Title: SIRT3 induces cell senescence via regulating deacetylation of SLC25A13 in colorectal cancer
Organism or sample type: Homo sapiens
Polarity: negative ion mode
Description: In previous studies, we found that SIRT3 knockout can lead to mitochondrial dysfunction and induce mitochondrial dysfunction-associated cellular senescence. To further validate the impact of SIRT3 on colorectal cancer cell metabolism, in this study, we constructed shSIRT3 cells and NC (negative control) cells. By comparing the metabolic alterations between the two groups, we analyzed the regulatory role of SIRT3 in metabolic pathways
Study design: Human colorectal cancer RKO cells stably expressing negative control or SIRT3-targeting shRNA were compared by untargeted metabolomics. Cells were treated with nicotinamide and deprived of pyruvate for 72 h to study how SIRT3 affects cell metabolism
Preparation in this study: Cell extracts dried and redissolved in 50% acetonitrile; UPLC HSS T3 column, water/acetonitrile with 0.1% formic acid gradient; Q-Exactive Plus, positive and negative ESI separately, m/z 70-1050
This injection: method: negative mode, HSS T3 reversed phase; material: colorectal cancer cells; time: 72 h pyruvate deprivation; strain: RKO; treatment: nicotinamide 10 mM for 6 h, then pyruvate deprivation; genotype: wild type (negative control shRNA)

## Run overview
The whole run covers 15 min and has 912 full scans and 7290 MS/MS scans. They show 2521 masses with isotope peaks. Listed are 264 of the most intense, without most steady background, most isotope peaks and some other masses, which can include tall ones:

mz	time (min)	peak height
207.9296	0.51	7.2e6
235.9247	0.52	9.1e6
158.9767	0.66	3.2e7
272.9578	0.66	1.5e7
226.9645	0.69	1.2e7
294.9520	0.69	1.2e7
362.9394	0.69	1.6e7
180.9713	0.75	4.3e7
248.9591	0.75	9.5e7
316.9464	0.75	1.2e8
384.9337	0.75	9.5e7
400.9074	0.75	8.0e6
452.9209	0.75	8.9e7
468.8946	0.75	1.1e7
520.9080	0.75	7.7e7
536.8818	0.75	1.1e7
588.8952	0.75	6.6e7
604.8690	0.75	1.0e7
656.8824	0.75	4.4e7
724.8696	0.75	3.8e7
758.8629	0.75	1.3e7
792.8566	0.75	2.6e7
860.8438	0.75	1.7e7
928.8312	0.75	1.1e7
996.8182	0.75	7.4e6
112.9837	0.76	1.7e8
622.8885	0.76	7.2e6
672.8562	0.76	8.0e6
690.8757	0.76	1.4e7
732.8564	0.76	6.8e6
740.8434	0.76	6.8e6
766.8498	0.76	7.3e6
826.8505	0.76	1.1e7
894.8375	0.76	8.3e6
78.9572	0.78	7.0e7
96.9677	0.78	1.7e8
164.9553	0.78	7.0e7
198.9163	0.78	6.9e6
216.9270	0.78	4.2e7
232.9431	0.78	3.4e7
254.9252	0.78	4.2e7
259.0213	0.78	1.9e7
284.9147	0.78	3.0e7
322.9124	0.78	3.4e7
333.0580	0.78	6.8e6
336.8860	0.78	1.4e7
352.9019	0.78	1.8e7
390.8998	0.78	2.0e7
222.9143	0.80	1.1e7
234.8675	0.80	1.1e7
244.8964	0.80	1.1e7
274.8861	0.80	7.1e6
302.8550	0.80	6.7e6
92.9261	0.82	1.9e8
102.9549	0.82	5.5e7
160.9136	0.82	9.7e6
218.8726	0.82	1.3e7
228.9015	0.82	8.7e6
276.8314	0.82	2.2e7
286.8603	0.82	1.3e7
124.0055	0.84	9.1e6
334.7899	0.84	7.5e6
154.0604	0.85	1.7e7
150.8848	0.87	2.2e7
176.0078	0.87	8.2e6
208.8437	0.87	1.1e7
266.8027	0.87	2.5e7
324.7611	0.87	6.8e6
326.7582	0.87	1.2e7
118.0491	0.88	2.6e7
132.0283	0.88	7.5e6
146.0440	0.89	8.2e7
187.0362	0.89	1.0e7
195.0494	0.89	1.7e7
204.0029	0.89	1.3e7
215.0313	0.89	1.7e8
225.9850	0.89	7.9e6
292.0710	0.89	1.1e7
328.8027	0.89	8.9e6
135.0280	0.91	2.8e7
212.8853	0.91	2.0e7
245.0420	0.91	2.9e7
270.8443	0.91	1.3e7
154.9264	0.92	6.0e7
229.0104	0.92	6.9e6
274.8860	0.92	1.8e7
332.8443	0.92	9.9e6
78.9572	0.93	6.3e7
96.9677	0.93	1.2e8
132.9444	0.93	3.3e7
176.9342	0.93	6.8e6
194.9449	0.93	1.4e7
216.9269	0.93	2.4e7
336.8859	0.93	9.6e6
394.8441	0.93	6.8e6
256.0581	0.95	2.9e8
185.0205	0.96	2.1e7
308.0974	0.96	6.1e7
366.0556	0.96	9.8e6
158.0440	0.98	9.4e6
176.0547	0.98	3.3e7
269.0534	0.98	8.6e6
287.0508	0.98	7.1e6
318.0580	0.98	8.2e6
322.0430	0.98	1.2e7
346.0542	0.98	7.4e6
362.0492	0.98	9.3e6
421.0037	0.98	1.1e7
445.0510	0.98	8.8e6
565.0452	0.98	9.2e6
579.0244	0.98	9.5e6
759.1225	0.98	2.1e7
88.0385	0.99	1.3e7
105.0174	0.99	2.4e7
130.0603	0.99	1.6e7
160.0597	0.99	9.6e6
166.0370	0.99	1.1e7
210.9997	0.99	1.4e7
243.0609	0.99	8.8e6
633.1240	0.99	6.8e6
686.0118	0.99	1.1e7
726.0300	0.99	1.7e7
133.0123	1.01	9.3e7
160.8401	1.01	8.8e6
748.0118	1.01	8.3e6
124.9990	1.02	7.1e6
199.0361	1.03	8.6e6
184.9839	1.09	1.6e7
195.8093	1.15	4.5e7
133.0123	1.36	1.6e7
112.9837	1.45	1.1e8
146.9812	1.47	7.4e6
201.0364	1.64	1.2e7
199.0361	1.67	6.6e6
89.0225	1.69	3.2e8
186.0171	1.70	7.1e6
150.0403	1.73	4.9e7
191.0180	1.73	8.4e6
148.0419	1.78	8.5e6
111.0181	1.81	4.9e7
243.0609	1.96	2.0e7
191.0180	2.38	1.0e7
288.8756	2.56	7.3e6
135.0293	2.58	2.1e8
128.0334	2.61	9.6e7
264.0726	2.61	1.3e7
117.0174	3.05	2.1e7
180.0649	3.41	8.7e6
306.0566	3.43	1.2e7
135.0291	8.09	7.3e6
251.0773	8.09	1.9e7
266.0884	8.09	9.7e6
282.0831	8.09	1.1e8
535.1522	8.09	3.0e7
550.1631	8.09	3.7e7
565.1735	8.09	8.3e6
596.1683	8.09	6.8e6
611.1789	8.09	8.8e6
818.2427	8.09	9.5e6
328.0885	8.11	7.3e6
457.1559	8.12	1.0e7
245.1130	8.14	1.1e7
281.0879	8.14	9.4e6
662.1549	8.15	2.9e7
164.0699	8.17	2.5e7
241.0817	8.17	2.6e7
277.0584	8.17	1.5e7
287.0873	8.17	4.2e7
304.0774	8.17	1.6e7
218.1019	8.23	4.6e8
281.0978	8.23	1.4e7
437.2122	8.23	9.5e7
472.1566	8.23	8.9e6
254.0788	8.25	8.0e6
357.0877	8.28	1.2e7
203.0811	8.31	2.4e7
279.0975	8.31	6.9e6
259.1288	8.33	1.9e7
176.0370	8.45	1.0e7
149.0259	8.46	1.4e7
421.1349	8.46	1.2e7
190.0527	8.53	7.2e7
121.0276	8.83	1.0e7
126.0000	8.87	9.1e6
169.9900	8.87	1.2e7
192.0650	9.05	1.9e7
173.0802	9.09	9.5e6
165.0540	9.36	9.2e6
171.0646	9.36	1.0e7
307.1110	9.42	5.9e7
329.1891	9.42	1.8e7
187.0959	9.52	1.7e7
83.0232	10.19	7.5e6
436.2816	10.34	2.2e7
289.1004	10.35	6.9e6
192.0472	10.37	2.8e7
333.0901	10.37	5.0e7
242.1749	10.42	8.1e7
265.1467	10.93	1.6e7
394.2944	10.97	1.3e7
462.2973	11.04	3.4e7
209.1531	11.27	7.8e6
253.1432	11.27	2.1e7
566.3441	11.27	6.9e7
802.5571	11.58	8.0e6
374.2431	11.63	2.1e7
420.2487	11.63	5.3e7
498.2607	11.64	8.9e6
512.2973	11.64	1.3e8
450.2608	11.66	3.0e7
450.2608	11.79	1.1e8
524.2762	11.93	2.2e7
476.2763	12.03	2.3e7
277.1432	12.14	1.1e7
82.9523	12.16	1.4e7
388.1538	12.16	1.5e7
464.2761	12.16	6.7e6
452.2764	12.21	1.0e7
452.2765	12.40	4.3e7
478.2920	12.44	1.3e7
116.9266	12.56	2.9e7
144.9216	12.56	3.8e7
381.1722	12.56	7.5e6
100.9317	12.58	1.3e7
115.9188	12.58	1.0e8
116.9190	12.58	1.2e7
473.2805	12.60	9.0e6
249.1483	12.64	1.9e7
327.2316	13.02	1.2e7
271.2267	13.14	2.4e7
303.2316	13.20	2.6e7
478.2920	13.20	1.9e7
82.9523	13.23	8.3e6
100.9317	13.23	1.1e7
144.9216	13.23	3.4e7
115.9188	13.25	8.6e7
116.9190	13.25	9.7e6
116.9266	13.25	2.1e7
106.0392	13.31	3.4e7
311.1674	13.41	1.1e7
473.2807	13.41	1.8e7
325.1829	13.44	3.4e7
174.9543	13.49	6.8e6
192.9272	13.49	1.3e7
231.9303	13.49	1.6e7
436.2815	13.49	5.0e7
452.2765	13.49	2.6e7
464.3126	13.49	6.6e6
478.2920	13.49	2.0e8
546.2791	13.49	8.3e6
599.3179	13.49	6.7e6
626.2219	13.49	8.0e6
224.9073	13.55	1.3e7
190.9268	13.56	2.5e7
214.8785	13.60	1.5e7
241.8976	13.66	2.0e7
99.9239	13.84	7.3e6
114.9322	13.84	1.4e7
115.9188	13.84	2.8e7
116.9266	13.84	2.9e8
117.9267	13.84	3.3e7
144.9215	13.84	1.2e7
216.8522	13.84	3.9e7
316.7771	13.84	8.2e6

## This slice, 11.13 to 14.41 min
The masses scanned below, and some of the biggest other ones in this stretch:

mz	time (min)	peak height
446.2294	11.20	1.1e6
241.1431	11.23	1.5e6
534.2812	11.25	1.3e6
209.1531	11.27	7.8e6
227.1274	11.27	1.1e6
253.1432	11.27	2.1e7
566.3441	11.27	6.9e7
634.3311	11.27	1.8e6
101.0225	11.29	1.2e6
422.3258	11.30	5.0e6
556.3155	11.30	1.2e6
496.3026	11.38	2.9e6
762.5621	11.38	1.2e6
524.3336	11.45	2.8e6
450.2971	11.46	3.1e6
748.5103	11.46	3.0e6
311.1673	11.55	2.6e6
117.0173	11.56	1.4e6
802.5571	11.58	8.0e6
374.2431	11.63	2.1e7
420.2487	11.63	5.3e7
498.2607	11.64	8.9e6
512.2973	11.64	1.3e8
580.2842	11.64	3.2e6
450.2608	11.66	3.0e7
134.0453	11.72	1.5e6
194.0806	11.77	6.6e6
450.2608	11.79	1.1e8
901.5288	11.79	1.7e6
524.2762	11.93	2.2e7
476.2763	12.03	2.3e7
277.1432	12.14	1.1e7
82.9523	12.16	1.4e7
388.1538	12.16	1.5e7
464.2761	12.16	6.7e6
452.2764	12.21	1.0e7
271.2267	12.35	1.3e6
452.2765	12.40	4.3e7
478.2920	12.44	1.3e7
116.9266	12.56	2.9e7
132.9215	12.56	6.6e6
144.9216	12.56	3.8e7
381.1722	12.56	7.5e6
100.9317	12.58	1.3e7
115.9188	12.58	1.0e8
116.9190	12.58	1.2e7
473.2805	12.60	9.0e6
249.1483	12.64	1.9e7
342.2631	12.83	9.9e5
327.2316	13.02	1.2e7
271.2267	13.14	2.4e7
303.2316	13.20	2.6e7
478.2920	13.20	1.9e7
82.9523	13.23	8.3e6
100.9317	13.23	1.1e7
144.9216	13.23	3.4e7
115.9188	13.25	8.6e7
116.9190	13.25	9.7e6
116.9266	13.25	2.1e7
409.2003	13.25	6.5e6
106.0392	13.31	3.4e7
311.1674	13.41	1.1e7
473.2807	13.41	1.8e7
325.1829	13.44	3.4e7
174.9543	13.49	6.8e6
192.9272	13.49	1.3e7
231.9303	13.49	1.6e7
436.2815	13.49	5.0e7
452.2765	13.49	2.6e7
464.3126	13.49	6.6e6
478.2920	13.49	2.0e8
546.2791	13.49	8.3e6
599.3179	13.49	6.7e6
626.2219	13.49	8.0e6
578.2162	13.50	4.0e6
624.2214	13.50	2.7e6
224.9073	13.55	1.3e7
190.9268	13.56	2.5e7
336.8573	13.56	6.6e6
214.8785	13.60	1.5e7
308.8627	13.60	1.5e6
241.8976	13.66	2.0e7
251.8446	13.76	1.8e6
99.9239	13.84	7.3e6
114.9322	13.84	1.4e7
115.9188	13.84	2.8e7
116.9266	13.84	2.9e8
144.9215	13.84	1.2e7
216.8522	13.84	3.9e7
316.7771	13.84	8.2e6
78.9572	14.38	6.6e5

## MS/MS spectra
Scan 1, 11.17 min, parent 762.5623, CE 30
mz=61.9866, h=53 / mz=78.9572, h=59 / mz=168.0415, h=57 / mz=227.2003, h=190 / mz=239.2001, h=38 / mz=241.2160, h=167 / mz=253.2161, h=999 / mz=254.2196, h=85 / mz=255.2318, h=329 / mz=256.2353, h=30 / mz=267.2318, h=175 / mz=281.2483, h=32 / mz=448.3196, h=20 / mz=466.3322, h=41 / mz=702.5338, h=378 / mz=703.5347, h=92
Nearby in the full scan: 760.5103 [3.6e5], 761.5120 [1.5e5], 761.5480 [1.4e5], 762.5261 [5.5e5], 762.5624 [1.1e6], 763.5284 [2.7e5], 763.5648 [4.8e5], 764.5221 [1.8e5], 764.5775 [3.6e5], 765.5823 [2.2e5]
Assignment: Fragment formulas: 255.2318 C16H31O2-, 253.2161 C16H29O2-. A weak lead: PC O-32:1, C40H80NO7P, [M+HCOO]-. Confidence 0.65.

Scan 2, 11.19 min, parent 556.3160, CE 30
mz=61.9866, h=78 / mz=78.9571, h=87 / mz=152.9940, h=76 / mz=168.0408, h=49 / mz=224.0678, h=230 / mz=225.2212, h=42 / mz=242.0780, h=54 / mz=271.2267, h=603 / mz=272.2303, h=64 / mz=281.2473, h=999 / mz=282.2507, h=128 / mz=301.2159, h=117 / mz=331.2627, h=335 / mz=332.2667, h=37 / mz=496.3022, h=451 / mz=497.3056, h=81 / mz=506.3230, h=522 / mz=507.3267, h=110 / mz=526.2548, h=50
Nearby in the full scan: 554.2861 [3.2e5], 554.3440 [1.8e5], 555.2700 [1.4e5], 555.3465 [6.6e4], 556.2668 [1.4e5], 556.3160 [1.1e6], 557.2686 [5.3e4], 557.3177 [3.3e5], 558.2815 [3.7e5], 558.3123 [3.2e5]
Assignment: A weak lead: LPC 18:1, C26H52NO7P, [M+Cl]-. This scan alone may not settle the call. Confidence 0.53.

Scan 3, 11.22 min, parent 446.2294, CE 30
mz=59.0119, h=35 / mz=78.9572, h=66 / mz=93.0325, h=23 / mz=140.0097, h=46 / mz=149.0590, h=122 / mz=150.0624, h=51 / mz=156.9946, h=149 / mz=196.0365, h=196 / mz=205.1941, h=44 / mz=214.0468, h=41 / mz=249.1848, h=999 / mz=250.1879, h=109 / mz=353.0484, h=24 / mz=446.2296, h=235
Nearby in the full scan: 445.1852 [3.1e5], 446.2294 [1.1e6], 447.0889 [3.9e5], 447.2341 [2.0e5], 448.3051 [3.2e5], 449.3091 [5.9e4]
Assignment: Assigned ions: 249.1848 C16H25O2-, 214.0468 C5H13NO6P-, 205.1941 C15H25-, 196.0365 C5H11NO5P-, 149.0590 C9H9O2-. [M-H]- of LPE 16:3, C21H38NO7P (rule-based lipid annotation). The chain is known only by its carbons and double bonds.

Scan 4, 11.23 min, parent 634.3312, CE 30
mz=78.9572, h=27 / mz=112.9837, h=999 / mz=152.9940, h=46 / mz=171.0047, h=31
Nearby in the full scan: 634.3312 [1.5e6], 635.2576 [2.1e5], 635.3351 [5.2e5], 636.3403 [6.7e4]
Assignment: Elutes with scan 2, and the two masses fit one molecule, C26H52NO7P, as [M+Cl]- there and [M+CF3COO]- here. Going by this scan only: Best ion formula, uncertain: C28H54NNaO11P-. This ion alone may not settle the call. Some main peaks are unassigned, so the spectrum may be mixed.

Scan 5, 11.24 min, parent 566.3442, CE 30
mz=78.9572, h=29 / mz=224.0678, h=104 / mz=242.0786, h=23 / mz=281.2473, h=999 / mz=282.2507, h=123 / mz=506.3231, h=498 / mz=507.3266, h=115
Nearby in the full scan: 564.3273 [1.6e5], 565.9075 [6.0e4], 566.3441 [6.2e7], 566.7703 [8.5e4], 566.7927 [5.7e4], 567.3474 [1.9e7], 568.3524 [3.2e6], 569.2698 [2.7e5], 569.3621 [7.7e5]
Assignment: Appears at about the same time as scan 2, and the two masses fit one molecule, C26H52NO7P, as [M+Cl]- there and [M+HCOO]- here. Peaks explained: 506.3231 C25H49NO7P-, 281.2473 C18H33O2-. lysophosphatidylcholine; LPC 18:1; C26H52NO7P; [M+HCOO]-.

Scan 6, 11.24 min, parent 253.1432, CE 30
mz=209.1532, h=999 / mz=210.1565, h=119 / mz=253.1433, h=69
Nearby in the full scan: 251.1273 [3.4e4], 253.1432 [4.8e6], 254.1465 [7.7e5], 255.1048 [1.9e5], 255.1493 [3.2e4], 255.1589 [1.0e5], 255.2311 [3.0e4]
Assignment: Precursor loses CO2 to 209.1532. Likely C=C1C(=O)OC(CCCCCCCC)C1C(=O)O (C14H22O4, [M-H]-). Confidence 0.81.
Chance of each structure for C14H22O4 [M-H]-: C=C1C(=O)OC(CCCCCCCC)C1C(=O)O 0.81; something else 0.19

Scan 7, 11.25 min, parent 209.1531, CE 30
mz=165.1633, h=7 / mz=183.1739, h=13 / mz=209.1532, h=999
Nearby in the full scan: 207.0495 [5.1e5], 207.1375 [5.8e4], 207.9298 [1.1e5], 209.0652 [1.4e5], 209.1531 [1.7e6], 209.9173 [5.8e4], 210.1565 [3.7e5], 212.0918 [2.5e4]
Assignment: Comes out with scan 6, whose fragments include this mass, so it may be a piece formed before the scan. From this scan alone: Precursor loses CO2 to 165.1633. Composition C13H21O2-; not identified further. May be an in-source fragment.

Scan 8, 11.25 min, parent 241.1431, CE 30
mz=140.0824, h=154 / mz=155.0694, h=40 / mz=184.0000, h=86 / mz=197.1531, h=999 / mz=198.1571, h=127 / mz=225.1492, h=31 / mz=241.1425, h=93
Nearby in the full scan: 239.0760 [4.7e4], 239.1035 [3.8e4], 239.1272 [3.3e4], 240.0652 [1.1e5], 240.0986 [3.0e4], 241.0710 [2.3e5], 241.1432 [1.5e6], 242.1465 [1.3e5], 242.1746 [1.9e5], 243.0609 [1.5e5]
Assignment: Precursor loses CO2 to 197.1531. Candidate ion formulas, none certain: C13H21O4- 0.90. Top candidate: [M-H]- of C13H22O4. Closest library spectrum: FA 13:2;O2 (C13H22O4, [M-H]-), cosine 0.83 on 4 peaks; too weak to name it.

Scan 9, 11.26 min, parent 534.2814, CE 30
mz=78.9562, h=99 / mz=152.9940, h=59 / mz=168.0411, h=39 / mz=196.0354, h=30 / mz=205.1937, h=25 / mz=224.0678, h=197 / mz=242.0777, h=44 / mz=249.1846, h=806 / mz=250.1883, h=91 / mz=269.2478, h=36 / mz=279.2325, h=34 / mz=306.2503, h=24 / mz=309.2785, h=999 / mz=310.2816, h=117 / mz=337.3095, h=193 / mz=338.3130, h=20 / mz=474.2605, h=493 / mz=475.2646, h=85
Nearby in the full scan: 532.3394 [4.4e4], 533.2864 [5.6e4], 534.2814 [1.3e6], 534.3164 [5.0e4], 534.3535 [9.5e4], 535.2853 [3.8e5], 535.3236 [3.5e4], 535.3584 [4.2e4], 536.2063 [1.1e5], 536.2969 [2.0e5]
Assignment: Fragment formulas: 474.2605 C23H41NO7P-, 249.1846 C16H25O2-. lysophosphatidylcholine; LPC 16:3; C24H44NO7P; [M+HCOO]-.

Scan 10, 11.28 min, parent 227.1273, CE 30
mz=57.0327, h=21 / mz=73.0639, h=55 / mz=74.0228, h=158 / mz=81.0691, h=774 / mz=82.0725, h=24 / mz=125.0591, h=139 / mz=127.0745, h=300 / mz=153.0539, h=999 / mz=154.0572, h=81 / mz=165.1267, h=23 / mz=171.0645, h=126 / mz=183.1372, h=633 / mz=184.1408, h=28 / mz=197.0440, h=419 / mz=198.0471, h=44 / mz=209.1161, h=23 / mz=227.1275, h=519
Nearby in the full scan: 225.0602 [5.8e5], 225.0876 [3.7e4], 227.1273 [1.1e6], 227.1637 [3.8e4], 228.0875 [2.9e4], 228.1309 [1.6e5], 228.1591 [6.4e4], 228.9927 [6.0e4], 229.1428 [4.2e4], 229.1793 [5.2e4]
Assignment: Precursor loses CO2 to 183.1372, C4H8 to 171.0645, C6H10O4 to 81.0691.

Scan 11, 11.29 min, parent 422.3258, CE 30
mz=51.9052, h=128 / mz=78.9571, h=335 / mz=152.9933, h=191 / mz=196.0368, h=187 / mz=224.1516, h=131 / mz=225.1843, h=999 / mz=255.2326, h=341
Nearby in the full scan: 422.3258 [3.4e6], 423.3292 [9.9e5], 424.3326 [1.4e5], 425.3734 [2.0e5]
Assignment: Composition C25H44NO4-; not identified further. This scan alone may not settle the call.

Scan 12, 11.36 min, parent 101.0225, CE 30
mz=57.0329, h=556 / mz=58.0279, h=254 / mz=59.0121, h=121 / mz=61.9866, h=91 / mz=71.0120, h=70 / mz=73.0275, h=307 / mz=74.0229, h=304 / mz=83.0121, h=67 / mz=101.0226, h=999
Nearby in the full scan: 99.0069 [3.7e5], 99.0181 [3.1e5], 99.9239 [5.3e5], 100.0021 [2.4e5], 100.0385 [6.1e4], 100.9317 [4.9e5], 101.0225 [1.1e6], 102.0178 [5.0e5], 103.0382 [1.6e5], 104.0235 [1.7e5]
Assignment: Precursor loses CO to 73.0275, CH2O to 71.0120, C2H2O to 59.0121, CO2 to 57.0329.

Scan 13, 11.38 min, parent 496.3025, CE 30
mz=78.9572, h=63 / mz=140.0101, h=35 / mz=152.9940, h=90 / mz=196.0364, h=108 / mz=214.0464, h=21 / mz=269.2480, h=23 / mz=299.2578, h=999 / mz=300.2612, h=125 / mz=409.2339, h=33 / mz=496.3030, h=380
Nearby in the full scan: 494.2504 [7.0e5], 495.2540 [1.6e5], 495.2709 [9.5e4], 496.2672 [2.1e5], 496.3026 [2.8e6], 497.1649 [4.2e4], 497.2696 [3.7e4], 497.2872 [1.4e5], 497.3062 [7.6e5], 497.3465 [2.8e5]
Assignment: Fragments: 299.2578 C18H35O3-, 196.0364 C5H11NO5P-, 152.9940 C3H6O5P-. Composition C23H47NO8P-; not identified further. Confidence 0.98. Class: Glycerophospholipids.

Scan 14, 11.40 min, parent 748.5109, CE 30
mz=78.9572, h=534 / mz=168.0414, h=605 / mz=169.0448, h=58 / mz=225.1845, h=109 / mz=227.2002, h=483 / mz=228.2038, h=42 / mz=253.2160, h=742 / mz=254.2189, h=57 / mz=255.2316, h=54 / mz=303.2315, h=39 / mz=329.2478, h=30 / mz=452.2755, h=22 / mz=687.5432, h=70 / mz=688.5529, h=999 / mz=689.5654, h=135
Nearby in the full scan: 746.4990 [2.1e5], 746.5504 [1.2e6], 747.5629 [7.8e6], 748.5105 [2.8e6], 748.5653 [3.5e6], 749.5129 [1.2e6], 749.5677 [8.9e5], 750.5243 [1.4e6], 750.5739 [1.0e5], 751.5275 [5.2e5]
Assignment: Fragment formulas: 253.2160 C16H29O2-, 168.0414 C4H11NO4P-. Composition C39H75NO10P-; not identified further. Confidence 0.97. The spectrum may be mixed.

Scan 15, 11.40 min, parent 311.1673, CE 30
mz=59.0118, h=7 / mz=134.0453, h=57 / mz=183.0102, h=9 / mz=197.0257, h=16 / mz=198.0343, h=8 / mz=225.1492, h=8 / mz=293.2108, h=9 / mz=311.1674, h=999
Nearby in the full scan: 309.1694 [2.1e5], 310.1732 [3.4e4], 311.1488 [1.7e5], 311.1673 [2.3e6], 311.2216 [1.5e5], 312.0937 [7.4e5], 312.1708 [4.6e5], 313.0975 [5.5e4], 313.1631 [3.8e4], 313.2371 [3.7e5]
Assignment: Fragment formulas: 197.0257 C9H9O3S-, 183.0102 C8H7O3S-. Composition C17H27O3S-; not identified further.

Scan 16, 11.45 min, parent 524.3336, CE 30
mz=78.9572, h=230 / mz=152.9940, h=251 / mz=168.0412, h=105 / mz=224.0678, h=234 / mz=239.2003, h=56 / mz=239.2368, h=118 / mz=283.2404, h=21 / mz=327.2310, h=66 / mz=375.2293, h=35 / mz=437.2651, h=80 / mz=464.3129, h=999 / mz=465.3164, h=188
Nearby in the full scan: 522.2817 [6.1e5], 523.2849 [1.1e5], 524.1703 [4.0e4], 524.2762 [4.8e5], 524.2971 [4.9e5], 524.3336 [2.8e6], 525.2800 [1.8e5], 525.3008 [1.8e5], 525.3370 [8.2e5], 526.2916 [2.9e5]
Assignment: Precursor loses C2H4O2 to 464.3129. Assigned product ions: 464.3129 C23H47NO6P-, 239.2368 C16H31O-, 224.0678 C7H15NO5P-, 152.9940 C3H6O5P-. C25H51NO8P-; most likely C24H50NO6P as [M+HCOO]-. No structure assigned. Confidence 0.95.

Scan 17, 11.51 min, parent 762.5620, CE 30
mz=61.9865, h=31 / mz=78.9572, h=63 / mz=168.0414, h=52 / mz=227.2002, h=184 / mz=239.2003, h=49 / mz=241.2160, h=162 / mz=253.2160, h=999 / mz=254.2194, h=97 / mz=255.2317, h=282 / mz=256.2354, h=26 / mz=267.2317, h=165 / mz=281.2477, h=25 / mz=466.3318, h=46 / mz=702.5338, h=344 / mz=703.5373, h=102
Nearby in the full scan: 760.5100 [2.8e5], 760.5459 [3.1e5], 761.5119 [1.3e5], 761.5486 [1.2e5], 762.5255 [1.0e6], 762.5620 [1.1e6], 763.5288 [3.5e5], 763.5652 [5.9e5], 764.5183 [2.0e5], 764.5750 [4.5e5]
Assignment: Peaks explained: 255.2317 C16H31O2-, 253.2160 C16H29O2-. A weak lead: PC O-32:1, C40H80NO7P, [M+HCOO]-. Confidence 0.65.

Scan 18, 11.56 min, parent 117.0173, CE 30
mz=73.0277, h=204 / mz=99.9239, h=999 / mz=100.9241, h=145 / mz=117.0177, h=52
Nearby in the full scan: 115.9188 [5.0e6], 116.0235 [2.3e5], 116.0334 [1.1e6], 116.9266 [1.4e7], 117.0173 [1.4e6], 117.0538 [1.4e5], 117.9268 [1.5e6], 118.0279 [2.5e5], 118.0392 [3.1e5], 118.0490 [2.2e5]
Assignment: Likely inorganic or metal-containing ion. Confidence 0.80. The spectrum may be mixed.

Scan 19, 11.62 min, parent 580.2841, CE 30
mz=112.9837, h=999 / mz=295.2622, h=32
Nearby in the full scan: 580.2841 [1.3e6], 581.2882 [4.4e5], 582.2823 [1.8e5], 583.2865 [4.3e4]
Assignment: Composition C24H48NNaO11P-; not identified further. This ion alone may not settle the call. Some main peaks are unassigned, so the spectrum may be mixed.

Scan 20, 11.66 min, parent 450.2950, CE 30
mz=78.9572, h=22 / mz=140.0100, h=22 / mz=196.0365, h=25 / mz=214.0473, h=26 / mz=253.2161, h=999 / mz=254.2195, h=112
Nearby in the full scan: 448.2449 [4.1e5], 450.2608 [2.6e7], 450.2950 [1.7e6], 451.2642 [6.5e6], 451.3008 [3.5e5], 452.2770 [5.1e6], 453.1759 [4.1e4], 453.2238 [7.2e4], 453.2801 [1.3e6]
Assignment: Candidate ion formulas, none certain: C24H40N3O5- 0.29. The spectrum may be mixed.

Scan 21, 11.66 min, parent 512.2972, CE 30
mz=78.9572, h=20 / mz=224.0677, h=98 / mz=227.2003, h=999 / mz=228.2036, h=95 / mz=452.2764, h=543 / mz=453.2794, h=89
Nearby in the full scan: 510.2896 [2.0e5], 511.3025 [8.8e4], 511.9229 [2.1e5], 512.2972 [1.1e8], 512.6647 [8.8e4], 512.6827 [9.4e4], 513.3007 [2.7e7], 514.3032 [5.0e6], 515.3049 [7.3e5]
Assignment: Assigned product ions: 452.2764 C21H43NO7P-, 227.2003 C14H27O2-, 224.0677 C7H15NO5P-. Lipid: LPC 14:0 (C22H46NO7P, [M+HCOO]-).

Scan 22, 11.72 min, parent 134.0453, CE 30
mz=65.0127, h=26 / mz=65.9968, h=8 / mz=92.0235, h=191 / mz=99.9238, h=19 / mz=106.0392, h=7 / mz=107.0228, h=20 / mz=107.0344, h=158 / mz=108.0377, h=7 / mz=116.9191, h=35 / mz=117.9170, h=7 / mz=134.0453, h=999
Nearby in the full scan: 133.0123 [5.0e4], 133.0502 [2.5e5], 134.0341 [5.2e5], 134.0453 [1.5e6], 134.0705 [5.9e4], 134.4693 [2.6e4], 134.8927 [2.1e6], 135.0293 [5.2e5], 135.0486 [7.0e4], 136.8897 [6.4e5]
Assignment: Precursor loses HCN to 107.0344.

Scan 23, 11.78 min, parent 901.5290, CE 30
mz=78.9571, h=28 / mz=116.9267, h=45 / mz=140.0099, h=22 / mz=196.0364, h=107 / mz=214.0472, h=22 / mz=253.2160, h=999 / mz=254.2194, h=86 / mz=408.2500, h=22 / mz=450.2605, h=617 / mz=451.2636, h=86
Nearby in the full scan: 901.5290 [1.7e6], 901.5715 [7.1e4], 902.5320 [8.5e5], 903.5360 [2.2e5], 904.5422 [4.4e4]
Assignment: Assigned ions: 450.2605 C21H41NO7P-, 253.2160 C16H29O2-, 196.0364 C5H11NO5P-. Best ion formula, uncertain: C42H83N2O14P2-. Confidence 0.85.

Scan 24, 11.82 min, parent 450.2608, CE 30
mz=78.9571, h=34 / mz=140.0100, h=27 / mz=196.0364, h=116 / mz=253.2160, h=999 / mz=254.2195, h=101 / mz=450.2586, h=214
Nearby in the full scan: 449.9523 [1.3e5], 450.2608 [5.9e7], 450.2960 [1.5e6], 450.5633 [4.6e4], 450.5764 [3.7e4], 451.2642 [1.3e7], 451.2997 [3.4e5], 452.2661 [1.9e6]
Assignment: Fragment formulas: 253.2160 C16H29O2-, 196.0364 C5H11NO5P-. Lipid: LPE 16:1 (C21H42NO7P, [M-H]-).

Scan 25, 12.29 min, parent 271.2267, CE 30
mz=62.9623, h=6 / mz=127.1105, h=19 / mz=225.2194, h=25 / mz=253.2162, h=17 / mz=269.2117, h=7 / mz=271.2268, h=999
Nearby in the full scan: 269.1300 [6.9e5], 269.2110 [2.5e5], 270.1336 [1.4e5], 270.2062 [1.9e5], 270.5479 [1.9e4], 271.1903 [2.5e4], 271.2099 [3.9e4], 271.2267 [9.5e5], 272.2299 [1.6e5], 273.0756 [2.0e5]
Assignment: Precursor loses H2O to 253.2162. Composition C16H31O3-; not identified further. This scan alone may not settle the call.

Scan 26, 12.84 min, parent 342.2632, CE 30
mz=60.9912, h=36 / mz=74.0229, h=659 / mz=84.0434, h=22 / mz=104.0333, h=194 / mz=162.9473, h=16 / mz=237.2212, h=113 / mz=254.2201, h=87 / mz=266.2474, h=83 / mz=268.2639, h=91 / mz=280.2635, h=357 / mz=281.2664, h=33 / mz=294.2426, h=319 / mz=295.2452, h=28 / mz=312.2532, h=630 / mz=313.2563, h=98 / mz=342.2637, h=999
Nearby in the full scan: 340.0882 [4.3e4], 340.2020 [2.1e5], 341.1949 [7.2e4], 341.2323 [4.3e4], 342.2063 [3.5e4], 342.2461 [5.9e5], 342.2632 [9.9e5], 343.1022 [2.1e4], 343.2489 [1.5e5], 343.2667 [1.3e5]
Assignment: Precursor loses CH2O to 312.2532. Peaks explained: 312.2532 C18H34NO3-, 294.2426 C18H32NO2-, 280.2635 C18H34NO-, 268.2639 C17H34NO-, 266.2474 C17H32NO-, 237.2212 C16H29O-. Composition C19H36NO4-; not identified further. Confidence 1.00.

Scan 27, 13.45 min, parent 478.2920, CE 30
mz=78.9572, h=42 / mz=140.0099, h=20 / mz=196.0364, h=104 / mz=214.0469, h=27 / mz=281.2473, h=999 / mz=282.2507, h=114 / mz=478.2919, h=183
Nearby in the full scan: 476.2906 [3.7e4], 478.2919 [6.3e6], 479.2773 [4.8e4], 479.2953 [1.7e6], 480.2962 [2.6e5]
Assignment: Assigned product ions: 281.2473 C18H33O2-, 196.0364 C5H11NO5P-. Level 3: LPE 18:1 | C23H46NO7P | [M-H]-.

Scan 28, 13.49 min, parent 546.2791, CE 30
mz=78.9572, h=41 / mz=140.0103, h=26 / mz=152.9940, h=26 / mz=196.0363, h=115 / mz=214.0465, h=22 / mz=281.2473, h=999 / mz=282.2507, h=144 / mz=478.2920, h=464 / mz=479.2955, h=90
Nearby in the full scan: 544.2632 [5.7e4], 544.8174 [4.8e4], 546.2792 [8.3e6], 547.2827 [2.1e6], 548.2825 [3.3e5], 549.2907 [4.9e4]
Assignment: Comes out with scan 27, and together they fit one molecule, C23H46NO7P, as [M-H]- there and [M-H+HCOONa]- here. A weak lead: LPE 18:1, C23H46NO7P, [M-H+HCOONa]-. This ion alone may not settle the call. Confidence 0.52.

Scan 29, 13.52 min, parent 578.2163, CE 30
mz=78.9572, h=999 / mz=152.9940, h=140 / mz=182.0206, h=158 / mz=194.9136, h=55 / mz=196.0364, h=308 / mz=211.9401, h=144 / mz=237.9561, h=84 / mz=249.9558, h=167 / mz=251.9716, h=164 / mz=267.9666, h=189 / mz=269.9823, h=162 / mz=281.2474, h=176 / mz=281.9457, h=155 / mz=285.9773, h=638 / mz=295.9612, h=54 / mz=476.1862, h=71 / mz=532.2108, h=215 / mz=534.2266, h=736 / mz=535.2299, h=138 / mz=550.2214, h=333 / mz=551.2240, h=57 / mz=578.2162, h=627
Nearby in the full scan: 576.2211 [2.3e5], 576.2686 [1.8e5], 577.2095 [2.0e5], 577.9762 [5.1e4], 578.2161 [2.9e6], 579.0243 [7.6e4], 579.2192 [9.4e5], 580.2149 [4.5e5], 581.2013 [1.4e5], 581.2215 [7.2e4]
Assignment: Precursor loses CO to 550.2214, CO2 to 534.2266, CH2O2 to 532.2108.

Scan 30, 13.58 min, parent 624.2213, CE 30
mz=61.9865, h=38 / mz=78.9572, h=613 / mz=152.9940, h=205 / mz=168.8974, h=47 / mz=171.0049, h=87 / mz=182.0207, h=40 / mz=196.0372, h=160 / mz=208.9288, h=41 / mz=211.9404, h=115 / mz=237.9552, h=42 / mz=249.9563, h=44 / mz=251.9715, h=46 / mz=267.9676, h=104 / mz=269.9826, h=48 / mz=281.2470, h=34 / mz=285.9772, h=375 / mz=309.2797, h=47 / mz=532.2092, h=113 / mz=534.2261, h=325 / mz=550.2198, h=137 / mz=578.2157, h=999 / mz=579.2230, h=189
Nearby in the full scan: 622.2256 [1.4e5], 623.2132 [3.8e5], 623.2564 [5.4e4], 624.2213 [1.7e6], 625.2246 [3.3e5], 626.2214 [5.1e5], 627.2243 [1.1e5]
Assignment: Precursor loses CH2O2 to 578.2157, C2H2O3 to 550.2198.

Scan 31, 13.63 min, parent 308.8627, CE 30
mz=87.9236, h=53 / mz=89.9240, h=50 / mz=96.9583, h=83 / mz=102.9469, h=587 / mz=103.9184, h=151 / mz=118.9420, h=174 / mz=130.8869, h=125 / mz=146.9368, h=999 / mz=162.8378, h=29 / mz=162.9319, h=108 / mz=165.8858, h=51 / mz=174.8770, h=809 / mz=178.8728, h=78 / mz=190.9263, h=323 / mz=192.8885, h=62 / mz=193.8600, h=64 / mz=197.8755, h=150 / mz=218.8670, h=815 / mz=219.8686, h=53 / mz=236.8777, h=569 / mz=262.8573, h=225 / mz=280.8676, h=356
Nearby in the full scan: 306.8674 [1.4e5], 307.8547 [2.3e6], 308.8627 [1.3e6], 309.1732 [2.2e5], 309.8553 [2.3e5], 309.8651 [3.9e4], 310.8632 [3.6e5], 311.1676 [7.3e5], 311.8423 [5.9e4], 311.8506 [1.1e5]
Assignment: Likely inorganic or metal-containing ion. Confidence 0.80.

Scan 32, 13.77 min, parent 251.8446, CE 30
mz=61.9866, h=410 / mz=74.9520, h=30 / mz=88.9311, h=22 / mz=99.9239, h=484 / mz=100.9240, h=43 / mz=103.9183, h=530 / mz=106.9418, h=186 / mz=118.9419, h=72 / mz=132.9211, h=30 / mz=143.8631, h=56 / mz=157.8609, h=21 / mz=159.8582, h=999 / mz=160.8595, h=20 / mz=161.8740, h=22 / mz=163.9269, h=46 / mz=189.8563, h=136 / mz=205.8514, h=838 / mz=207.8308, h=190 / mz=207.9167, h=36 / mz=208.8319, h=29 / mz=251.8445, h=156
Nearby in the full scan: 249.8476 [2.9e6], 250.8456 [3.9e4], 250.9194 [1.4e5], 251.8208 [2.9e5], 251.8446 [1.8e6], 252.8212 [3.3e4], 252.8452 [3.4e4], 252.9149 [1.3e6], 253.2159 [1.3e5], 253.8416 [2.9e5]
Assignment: Likely inorganic or metal-containing ion. Confidence 0.80.

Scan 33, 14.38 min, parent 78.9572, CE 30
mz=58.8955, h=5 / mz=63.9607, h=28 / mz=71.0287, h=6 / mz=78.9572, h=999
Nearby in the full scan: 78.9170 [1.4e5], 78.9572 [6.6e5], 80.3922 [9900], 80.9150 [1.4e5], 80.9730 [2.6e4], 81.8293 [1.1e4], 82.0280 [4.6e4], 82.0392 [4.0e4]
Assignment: Likely inorganic or metal-containing ion. Confidence 0.80.

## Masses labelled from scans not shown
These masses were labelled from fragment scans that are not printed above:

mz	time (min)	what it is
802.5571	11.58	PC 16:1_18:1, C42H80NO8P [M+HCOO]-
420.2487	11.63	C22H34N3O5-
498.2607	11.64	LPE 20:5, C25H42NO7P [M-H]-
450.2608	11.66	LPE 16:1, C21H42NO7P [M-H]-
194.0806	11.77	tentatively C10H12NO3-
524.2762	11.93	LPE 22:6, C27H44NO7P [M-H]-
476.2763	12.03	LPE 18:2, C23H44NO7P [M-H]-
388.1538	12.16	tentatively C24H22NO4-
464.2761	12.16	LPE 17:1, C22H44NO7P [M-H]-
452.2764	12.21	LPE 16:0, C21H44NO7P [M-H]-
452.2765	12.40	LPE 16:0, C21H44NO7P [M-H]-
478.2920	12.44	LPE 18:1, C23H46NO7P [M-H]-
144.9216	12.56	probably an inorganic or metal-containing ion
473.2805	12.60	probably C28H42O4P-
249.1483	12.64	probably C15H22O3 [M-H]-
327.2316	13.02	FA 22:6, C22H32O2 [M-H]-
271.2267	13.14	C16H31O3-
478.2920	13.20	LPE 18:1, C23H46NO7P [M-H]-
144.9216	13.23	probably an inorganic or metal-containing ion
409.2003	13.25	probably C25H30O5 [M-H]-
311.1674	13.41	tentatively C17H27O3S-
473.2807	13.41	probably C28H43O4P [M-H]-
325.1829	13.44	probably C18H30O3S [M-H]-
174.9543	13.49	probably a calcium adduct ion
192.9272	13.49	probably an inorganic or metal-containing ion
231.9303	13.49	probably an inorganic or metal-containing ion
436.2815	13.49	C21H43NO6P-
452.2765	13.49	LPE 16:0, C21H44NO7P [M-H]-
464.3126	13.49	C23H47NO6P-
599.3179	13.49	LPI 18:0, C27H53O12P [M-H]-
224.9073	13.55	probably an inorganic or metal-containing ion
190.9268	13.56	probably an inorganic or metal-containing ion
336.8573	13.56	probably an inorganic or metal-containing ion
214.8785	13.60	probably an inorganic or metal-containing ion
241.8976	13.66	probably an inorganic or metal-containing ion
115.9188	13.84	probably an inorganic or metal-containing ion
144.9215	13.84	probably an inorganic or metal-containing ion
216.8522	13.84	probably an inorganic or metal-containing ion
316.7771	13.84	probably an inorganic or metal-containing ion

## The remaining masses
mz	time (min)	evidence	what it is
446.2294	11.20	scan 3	LPE 16:3, C21H38NO7P [M-H]-
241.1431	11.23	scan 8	not assigned
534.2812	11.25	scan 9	LPC 16:3, C24H44NO7P [M+HCOO]-
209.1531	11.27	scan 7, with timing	C13H21O2-, probably an in-source fragment of the molecule that gives 253.1432 (likely C=C1C(=O)OC(CCCCCCCC)C1C(=O)O)
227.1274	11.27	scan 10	not assigned
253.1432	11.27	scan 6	likely C=C1C(=O)OC(CCCCCCCC)C1C(=O)O, C14H22O4 [M-H]-
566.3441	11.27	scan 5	LPC 18:1, C26H52NO7P [M+HCOO]-
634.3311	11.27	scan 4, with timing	probably [M+HCOO+HCOONa]- of the molecule that gives 566.3441 (LPC 18:1)
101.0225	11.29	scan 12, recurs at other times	not assigned (perhaps background, or a peak's tail)
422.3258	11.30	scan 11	probably C25H44NO4-
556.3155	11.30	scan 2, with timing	probably [M+Cl]- of the molecule that gives 566.3441 (LPC 18:1)
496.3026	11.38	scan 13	C23H47NO8P-
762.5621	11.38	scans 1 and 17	tentatively PC O-32:1, C40H80NO7P [M+HCOO]-
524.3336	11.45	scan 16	probably C24H50NO6P [M+HCOO]-
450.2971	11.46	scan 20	not assigned
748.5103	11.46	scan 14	C39H75NO10P- (the spectrum may be mixed)
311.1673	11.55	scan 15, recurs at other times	probably C17H27O3S- (perhaps background, or a peak's tail)
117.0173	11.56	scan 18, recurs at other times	probably an inorganic or metal-containing ion (perhaps background, or a peak's tail)
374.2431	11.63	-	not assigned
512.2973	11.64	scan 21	LPC 14:0, C22H46NO7P [M+HCOO]-
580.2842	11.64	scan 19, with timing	probably [M+HCOO+HCOONa]- of the molecule that gives 512.2973 (LPC 14:0)
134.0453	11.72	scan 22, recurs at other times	not assigned (perhaps background, or a peak's tail)
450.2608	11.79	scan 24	LPE 16:1, C21H42NO7P [M-H]-
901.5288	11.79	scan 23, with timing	probably [2M-H]- of the molecule that gives 450.2608 (LPE 16:1)
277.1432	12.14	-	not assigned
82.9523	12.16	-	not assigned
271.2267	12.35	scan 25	probably C16H31O3-
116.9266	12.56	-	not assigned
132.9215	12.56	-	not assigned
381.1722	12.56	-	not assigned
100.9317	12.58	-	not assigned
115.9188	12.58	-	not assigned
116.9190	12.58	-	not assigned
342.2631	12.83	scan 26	C19H36NO4-
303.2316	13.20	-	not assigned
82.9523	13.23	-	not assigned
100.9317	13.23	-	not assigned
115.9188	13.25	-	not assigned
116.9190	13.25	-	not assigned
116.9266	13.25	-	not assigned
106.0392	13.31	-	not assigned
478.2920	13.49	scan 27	LPE 18:1, C23H46NO7P [M-H]-
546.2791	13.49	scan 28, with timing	probably [M-H+HCOONa]- of the molecule that gives 478.2920 (LPE 18:1)
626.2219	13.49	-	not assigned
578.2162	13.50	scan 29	not assigned
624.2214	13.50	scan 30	not assigned
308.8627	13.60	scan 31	probably an inorganic or metal-containing ion
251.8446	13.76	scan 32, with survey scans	probably an isotope peak of 249.8476
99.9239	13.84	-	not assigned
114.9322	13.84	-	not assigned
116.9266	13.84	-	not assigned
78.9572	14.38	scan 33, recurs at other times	probably an inorganic or metal-containing ion (perhaps background, or a peak's tail)

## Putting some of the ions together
- At 11.27 min, 3 masses probably come from one molecule, LPC 18:1 (C26H52NO7P): 566.3441 [M+HCOO]-, 556.3155 [M+Cl]- and 634.3311 [M+HCOO+HCOONa]-.
- At 11.27 min, 2 masses probably come from one molecule, likely C=C1C(=O)OC(CCCCCCCC)C1C(=O)O (C14H22O4): 253.1432 [M-H]- and 209.1531 fragment.
- At 11.64 min, 2 masses probably come from one molecule, LPC 14:0 (C22H46NO7P): 512.2973 [M+HCOO]- and 580.2842 [M+HCOO+HCOONa]-.
- At 11.79 min, 2 masses probably come from one molecule, LPE 16:1 (C21H42NO7P): 450.2608 [M-H]- and 901.5288 [2M-H]-.
- At 13.49 min, 2 masses probably come from one molecule, LPE 18:1 (C23H46NO7P): 478.2920 [M-H]- and 546.2791 [M-H+HCOONa]-.